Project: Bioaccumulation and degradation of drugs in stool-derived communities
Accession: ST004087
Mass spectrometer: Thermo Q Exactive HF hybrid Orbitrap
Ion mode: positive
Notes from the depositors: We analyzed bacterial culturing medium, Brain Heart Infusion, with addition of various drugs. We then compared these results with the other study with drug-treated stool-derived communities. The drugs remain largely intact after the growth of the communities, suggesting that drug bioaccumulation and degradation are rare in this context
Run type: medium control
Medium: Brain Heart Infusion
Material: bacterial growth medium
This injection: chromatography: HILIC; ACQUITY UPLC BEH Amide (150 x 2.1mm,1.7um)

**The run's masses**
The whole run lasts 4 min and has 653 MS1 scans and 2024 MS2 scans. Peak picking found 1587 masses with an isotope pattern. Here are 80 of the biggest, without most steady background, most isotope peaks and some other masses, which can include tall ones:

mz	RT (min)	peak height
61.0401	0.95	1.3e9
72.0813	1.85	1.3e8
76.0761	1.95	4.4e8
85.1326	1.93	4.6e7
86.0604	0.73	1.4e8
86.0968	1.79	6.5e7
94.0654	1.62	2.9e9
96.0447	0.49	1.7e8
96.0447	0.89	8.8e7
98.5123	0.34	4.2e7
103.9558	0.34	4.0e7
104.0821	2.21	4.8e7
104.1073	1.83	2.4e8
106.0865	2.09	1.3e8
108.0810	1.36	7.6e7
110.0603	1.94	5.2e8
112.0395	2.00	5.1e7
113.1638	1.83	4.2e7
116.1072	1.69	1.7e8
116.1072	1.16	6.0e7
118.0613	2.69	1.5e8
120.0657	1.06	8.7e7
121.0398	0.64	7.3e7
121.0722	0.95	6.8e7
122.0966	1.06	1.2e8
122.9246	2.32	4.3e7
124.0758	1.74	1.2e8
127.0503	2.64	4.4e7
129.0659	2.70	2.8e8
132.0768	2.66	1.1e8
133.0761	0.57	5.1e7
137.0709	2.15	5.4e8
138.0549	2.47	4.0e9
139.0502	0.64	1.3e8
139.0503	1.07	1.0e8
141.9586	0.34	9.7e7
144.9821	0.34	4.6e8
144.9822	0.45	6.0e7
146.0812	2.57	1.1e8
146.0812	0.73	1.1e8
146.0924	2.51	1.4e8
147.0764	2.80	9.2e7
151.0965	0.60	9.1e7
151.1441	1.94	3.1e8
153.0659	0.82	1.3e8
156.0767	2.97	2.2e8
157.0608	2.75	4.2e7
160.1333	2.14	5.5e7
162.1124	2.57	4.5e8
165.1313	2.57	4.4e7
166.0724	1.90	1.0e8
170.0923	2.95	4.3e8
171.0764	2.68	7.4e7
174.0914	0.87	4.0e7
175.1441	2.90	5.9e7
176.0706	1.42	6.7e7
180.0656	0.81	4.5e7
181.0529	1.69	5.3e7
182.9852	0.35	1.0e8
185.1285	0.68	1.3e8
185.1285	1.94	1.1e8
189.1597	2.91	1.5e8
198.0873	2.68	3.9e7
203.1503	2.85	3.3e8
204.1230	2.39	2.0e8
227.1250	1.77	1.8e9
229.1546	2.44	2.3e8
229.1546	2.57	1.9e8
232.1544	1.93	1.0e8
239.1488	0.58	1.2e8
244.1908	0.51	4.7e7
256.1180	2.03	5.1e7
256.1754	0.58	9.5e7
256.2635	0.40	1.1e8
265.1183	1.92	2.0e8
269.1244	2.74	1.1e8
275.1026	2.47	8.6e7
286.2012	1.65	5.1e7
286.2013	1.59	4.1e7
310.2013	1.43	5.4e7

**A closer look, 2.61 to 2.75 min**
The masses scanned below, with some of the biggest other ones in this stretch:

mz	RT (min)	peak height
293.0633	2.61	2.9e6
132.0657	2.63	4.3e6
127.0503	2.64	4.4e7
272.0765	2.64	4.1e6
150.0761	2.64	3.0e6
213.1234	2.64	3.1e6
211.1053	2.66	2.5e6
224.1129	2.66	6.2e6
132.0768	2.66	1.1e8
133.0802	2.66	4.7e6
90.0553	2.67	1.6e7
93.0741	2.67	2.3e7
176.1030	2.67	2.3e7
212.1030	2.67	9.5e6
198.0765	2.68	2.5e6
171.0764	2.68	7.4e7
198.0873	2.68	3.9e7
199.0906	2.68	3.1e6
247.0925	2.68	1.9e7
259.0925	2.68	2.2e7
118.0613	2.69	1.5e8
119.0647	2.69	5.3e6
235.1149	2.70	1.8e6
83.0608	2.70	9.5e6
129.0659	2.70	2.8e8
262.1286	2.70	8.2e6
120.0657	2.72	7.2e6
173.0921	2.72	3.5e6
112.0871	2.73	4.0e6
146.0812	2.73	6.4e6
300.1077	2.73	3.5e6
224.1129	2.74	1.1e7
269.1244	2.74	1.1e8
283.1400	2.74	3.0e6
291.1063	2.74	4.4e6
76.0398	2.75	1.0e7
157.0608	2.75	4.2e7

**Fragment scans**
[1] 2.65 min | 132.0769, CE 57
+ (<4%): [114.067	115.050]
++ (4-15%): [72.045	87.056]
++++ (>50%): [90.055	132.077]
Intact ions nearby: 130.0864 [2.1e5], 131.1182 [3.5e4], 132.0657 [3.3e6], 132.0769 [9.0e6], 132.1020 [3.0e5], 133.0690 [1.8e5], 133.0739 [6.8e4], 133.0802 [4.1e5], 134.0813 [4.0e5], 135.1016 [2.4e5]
[M+H]+ of C4H9N3O2, probably Creatine, CN(CC(=O)O)C(=N)N. Class: Carboxylic acids and derivatives.
Possible structures for C4H9N3O2 [M+H]+ (probability):
Creatine, CN(CC(=O)O)C(=N)N, p=0.85
none of these, p=0.15
Peak assignments:
132.077 precursor
90.055 C3H8NO2+ (CH2N2 lost)
87.056 C3H7N2O+ (CH3NO lost)
72.045 C3H6NO+ (CH4N2O lost)

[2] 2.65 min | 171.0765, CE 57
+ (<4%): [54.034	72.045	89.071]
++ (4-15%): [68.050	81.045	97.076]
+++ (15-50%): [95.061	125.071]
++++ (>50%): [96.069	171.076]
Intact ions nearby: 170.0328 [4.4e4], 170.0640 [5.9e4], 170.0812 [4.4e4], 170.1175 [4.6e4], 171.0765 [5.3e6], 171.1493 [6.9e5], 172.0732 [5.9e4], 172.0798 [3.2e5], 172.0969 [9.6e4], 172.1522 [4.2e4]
Tentatively 1-methyl-5-imidazolelactic acid, Cn1cncc1CC(O)C(=O)O (C7H10N2O3, [M+H]+). Class: Azoles.
Possible structures for C7H10N2O3 [M+H]+ (probability):
1-methyl-5-imidazolelactic acid, Cn1cncc1CC(O)C(=O)O, p=0.64
2-hydroxy-3-(1-methylimidazol-4-yl)propanoic acid, Cn1cnc(CC(O)C(=O)O)c1, p=0.07
none of these, p=0.29
Peak assignments:
171.076 precursor
125.071 C6H9N2O+ (CH2O2 lost)
97.076 C5H9N2+ (C2H2O3 lost)
95.061 C5H7N2+ (C2H4O3 lost)
81.045 C4H5N2+ (C3H6O3 lost)
68.050 C4H6N+

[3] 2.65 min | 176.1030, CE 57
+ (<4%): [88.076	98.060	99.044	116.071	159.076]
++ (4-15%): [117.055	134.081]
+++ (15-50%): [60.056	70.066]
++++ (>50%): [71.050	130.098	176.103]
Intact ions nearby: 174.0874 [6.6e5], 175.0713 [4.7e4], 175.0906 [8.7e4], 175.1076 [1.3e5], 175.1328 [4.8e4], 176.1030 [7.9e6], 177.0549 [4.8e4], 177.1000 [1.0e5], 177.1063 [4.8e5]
Tentatively 5-Guanidino-2-hydroxypentanoic acid, N=C(N)NCCCC(O)C(=O)O (C6H13N3O3, [M+H]+).
Possible structures for C6H13N3O3 [M+H]+ (probability):
5-Guanidino-2-hydroxypentanoic acid, N=C(N)NCCCC(O)C(=O)O, p=0.61
none of these, p=0.39
Peak assignments:
176.103 precursor
134.081 C5H12NO3+ (CH2N2 lost)
130.098 C5H12N3O+ (CH2O2 lost)
117.055 C5H9O3+ (CH5N3 lost)
116.071 C5H10NO2+ (CH4N2O lost)
99.044 C5H7O2+ (CH7N3O lost)
88.076 C4H10NO+ (C2H4N2O2 lost)
71.050 C4H7O+
70.066 C4H8N+

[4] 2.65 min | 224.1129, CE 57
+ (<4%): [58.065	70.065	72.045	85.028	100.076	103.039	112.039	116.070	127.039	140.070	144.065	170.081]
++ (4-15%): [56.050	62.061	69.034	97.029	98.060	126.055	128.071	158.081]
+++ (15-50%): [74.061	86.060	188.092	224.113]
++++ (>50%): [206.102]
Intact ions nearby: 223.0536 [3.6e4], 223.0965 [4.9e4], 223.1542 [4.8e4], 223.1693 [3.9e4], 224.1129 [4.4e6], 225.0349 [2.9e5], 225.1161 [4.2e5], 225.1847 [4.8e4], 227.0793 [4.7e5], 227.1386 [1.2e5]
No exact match. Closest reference: a known compound, CC(NC(C=O)C(O)C(O)C(O)CO)C(O)O ([M+H]+ 254.1234), shifted by -30.0106 (-CH2O). Formula C8H17NO6, [M+H]+. The link is tentative.
Peak assignments:
224.113 precursor
206.102 C8H16NO5+ (H2O lost)
188.092 C8H14NO4+ (2 H2O lost)
170.081 C8H12NO3+ (3 H2O lost)
158.081 C7H12NO3+
144.065 C6H10NO3+
140.070 C7H10NO2+
128.071 C6H10NO2+
127.039 C6H7O3+
126.055 C6H8NO2+
116.070 C5H10NO2+
103.039 C4H7O3+
100.076 C5H10NO+
98.060 C5H8NO+
97.029 C5H5O2+
86.060 C4H8NO+
85.028 C4H5O2+
74.061 C3H8NO+
72.045 C3H6NO+
69.034 C4H5O+
62.061 C2H8NO+

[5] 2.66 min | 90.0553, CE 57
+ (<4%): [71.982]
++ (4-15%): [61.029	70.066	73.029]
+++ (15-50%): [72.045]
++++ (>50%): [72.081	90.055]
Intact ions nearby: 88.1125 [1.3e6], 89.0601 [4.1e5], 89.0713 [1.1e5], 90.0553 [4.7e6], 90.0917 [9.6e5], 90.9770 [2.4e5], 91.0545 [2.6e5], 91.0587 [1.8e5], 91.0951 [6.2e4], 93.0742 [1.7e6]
Elutes with scan 1, which has this ion among its fragments, so it may be a piece broken off in the ion source. From this scan alone: Ion formula C3H8NO2+; adduct and structure open.

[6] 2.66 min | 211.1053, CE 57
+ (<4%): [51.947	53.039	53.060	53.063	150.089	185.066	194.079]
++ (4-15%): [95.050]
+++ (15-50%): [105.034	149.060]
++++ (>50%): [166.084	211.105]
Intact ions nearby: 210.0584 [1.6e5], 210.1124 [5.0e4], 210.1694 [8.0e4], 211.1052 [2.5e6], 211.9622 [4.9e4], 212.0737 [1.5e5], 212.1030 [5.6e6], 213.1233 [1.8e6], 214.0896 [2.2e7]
Likely formula C8H16N2O3 ([M+Na]+, ion C8H16N2NaO3+). This scan alone may not settle the call.
Possible structures for C8H16N2O3 [M+Na]+ (probability):
Ala-Val, CC(N)C(=O)NC(C(=O)O)C(C)C, p=0.12
Val-L-Ala, CC(NC(=O)C(N)C(C)C)C(=O)O, p=0.03
Gly-Leu, CC(C)CC(NC(=O)CN)C(=O)O, p=0.03
none of these, p=0.82
Peak assignments:
211.105 precursor
166.084 C7H13NNaO2+ (CH3NO lost)
150.089 C7H13NNaO+ (CH3NO2 lost)
105.034 C7H5O+
95.050 C6H7O+

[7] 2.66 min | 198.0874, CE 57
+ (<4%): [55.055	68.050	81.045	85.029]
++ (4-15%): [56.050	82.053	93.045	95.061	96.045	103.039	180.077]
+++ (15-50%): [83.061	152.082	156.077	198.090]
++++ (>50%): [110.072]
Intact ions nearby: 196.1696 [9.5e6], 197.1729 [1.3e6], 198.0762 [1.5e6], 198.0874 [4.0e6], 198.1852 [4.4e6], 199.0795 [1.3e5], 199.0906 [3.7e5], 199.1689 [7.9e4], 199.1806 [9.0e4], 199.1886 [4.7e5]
[M+H]+ of C8H11N3O3, probably N-Acetylhistidine, CC(=O)NC(Cc1cnc[nH]1)C(=O)O. Class: Carboxylic acids and derivatives. The spectrum may be mixed.
Possible structures for C8H11N3O3 [M+H]+ (probability):
N-Acetylhistidine, CC(=O)NC(Cc1cnc[nH]1)C(=O)O, p=0.85
none of these, p=0.15
Peak assignments:
180.077 C8H10N3O2+ (H2O lost)
156.077 C6H10N3O2+ (C2H2O lost)
152.082 C7H10N3O+ (CH2O2 lost)
110.072 C5H8N3+ histidine immonium
103.039 C4H7O3+ (C4H5N3 lost)
96.045 C5H6NO+
95.061 C5H7N2+
93.045 C5H5N2+
83.061 C4H7N2+
56.050 C3H6N+

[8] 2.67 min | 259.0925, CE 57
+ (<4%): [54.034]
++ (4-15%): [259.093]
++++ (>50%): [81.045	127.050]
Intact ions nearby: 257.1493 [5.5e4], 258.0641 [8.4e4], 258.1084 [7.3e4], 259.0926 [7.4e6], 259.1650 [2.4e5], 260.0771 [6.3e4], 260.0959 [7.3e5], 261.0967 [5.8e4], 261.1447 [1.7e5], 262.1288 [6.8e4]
Tentatively Imidazoleacetic acid riboside, O=C(O)Cc1cn(C2OC(CO)C(O)C2O)cn1 or a related isomer (C10H14N2O6, [M+H]+).
Possible structures for C10H14N2O6 [M+H]+ (probability):
Imidazoleacetic acid riboside, O=C(O)Cc1cn(C2OC(CO)C(O)C2O)cn1, p=0.41
none of these, p=0.59
Peak assignments:
259.093 precursor
127.050 C5H7N2O2+
81.045 C4H5N2+

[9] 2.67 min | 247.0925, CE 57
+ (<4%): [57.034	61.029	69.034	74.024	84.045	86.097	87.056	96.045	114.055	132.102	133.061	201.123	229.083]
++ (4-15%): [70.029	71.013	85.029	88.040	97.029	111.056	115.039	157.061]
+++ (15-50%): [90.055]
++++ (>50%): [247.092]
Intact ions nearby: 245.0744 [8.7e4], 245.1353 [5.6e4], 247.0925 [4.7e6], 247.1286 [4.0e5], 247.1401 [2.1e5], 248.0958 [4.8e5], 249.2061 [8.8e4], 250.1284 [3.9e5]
[M+H]+ of C9H14N2O6, probably 5,6-Dihydrouridine, O=C1CCN(C2OC(CO)C(O)C2O)C(=O)N1.
Possible structures (probability):
5,6-Dihydrouridine, O=C1CCN(C2OC(CO)C(O)C2O)C(=O)N1 as [M+H]+, p=0.70
CC(NC(=O)NC1OC(CO)C(O)C1O)C(=O)O as [M+H-H2O]+, p=0.19
none of these, p=0.11
Peak assignments:
247.092 precursor
157.061 C6H9N2O3+ (C3H6O3 lost)
133.061 C4H9N2O3+
115.039 C5H7O3+
111.056 C5H7N2O+
97.029 C5H5O2+
90.055 C3H8NO2+
88.040 C3H6NO2+
87.056 C3H7N2O+
86.097 C5H12N+
85.029 C4H5O2+
74.024 C2H4NO2+
71.013 C3H3O2+
70.029 C3H4NO+
69.034 C4H5O+
57.034 C3H5O+

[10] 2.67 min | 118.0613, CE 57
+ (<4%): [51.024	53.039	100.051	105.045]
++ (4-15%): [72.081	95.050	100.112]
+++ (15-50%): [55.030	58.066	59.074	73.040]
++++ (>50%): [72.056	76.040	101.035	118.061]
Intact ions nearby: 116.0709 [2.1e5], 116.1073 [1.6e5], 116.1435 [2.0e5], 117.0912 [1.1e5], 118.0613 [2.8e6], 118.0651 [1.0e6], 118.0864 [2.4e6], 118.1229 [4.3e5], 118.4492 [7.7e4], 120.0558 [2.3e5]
Ion formula C3H8N3O2+; adduct and structure open. Possibly formed in the source.
Peak assignments:
118.061 precursor
101.035 C3H5N2O2+ (NH3 lost)
76.040 C2H6NO2+ (CH2N2 lost)
73.040 C2H5N2O+ (CH3NO lost)
55.030 C2H3N2+ (CH5NO2 lost)

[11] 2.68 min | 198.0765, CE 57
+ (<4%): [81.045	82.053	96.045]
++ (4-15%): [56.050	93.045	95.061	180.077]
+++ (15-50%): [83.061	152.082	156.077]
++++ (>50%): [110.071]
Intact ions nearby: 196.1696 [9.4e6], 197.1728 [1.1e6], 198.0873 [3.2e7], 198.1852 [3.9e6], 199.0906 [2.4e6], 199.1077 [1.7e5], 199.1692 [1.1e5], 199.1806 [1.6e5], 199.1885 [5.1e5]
Ion formula C9H12NO4+; adduct and structure open. Possibly formed in the source. The spectrum may be mixed.

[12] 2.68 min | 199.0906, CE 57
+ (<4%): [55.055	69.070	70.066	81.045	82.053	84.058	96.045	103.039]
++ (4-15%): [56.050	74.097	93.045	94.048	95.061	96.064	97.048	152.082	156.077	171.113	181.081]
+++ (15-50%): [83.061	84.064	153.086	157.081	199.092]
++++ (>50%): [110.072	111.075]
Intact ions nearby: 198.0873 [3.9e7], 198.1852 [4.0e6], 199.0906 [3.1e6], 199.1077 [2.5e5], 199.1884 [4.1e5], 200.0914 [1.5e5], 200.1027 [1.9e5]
Ion formula C8H12N3O3+; adduct and structure open. The selected precursor is its M+1 isotope peak.

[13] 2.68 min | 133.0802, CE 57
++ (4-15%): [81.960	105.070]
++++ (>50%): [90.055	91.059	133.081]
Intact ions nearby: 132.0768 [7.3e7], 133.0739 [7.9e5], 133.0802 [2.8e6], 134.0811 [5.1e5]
Ion formula C4H10N3O2+; adduct and structure open. The selected precursor is its M+1 isotope peak.

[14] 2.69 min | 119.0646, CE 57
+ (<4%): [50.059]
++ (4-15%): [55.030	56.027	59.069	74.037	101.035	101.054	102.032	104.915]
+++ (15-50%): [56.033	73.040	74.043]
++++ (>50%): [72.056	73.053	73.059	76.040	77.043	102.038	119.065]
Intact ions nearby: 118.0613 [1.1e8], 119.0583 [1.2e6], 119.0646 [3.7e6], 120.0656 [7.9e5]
Ion formula C3H8N3O2+; adduct and structure open. The selected precursor is its M+1 isotope peak.

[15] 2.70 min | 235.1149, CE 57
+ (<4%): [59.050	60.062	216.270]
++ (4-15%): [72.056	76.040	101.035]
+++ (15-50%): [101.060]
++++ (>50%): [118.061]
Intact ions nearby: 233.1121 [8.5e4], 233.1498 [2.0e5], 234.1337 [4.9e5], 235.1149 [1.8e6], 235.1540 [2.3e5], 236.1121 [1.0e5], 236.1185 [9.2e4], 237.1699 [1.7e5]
Ion formula C6H15N6O4+; adduct and structure open. Class: Carboxylic acids and derivatives.
Peak assignments:
118.061 C3H8N3O2+
101.035 C3H5N2O2+
76.040 C2H6NO2+

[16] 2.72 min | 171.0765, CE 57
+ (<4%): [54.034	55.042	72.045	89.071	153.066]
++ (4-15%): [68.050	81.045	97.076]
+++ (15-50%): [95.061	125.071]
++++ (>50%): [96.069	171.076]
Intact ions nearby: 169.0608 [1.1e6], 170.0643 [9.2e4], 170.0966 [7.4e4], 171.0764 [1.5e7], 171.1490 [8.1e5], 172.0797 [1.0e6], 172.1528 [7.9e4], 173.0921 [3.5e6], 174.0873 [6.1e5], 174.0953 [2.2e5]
Tentatively 1-methyl-5-imidazolelactic acid, Cn1cncc1CC(O)C(=O)O (C7H10N2O3, [M+H]+). Class: Azoles.
Possible structures for C7H10N2O3 [M+H]+ (probability):
1-methyl-5-imidazolelactic acid, Cn1cncc1CC(O)C(=O)O, p=0.64
2-hydroxy-3-(1-methylimidazol-4-yl)propanoic acid, Cn1cnc(CC(O)C(=O)O)c1, p=0.07
none of these, p=0.29
Peak assignments:
171.076 precursor
125.071 C6H9N2O+ (CH2O2 lost)
97.076 C5H9N2+ (C2H2O3 lost)
95.061 C5H7N2+ (C2H4O3 lost)
81.045 C4H5N2+ (C3H6O3 lost)
68.050 C4H6N+

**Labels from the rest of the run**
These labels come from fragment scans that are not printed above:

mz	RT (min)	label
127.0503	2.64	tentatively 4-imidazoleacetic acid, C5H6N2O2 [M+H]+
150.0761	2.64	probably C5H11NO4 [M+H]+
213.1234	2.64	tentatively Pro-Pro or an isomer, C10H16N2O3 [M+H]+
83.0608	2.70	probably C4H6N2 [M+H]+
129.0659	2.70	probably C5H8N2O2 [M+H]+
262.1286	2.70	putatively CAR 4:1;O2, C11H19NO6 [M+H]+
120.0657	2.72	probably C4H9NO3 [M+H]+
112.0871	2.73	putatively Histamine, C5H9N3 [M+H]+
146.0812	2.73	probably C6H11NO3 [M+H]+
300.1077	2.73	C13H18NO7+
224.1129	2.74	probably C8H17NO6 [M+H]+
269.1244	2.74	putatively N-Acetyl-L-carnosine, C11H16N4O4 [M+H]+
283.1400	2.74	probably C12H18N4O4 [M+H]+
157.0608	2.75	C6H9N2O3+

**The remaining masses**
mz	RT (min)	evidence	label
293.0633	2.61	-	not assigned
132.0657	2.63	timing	probably [M+H-H2O]+ of the molecule that gives 150.0761 (C5H11NO4)
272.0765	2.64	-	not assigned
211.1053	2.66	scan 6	probably C8H16N2O3 [M+Na]+
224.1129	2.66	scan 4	probably C8H17NO6 [M+H]+
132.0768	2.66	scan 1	likely Creatine, C4H9N3O2 [M+H]+
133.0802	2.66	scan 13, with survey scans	probably an isotope peak of 132.0768
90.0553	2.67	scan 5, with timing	C3H8NO2+, probably an in-source fragment of the molecule that gives 132.0768 (likely Creatine)
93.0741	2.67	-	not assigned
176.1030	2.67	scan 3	tentatively 5-Guanidino-2-hydroxypentanoic acid, C6H13N3O3 [M+H]+
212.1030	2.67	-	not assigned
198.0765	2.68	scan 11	probably C9H12NO4+ (the spectrum may be mixed)
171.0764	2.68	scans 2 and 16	tentatively 1-methyl-5-imidazolelactic acid, C7H10N2O3 [M+H]+
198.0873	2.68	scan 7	likely N-Acetylhistidine, C8H11N3O3 [M+H]+ (the spectrum may be mixed)
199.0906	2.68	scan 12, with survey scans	probably an isotope peak of 198.0873
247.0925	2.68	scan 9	likely 5,6-Dihydrouridine, C9H14N2O6 [M+H]+
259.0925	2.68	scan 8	tentatively Imidazoleacetic acid riboside or an isomer, C10H14N2O6 [M+H]+
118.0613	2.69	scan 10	C3H8N3O2+
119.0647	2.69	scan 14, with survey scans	probably an isotope peak of 118.0613
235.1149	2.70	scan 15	C6H15N6O4+
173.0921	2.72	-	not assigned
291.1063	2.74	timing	probably [M+Na]+ of the molecule that gives 269.1244 (putatively N-Acetyl-L-carnosine)
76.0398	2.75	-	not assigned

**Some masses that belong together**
- At 2.64 min, 2 masses probably come from one molecule, C5H11NO4: 150.0761 [M+H]+ and 132.0657 [M+H-H2O]+.
- At 2.66 min, 2 masses probably come from one molecule, likely Creatine (C4H9N3O2): 132.0768 [M+H]+ and 90.0553 fragment.
- At 2.74 min, 2 masses probably come from one molecule, putatively N-Acetyl-L-carnosine (C11H16N4O4): 269.1244 [M+H]+ and 291.1063 [M+Na]+.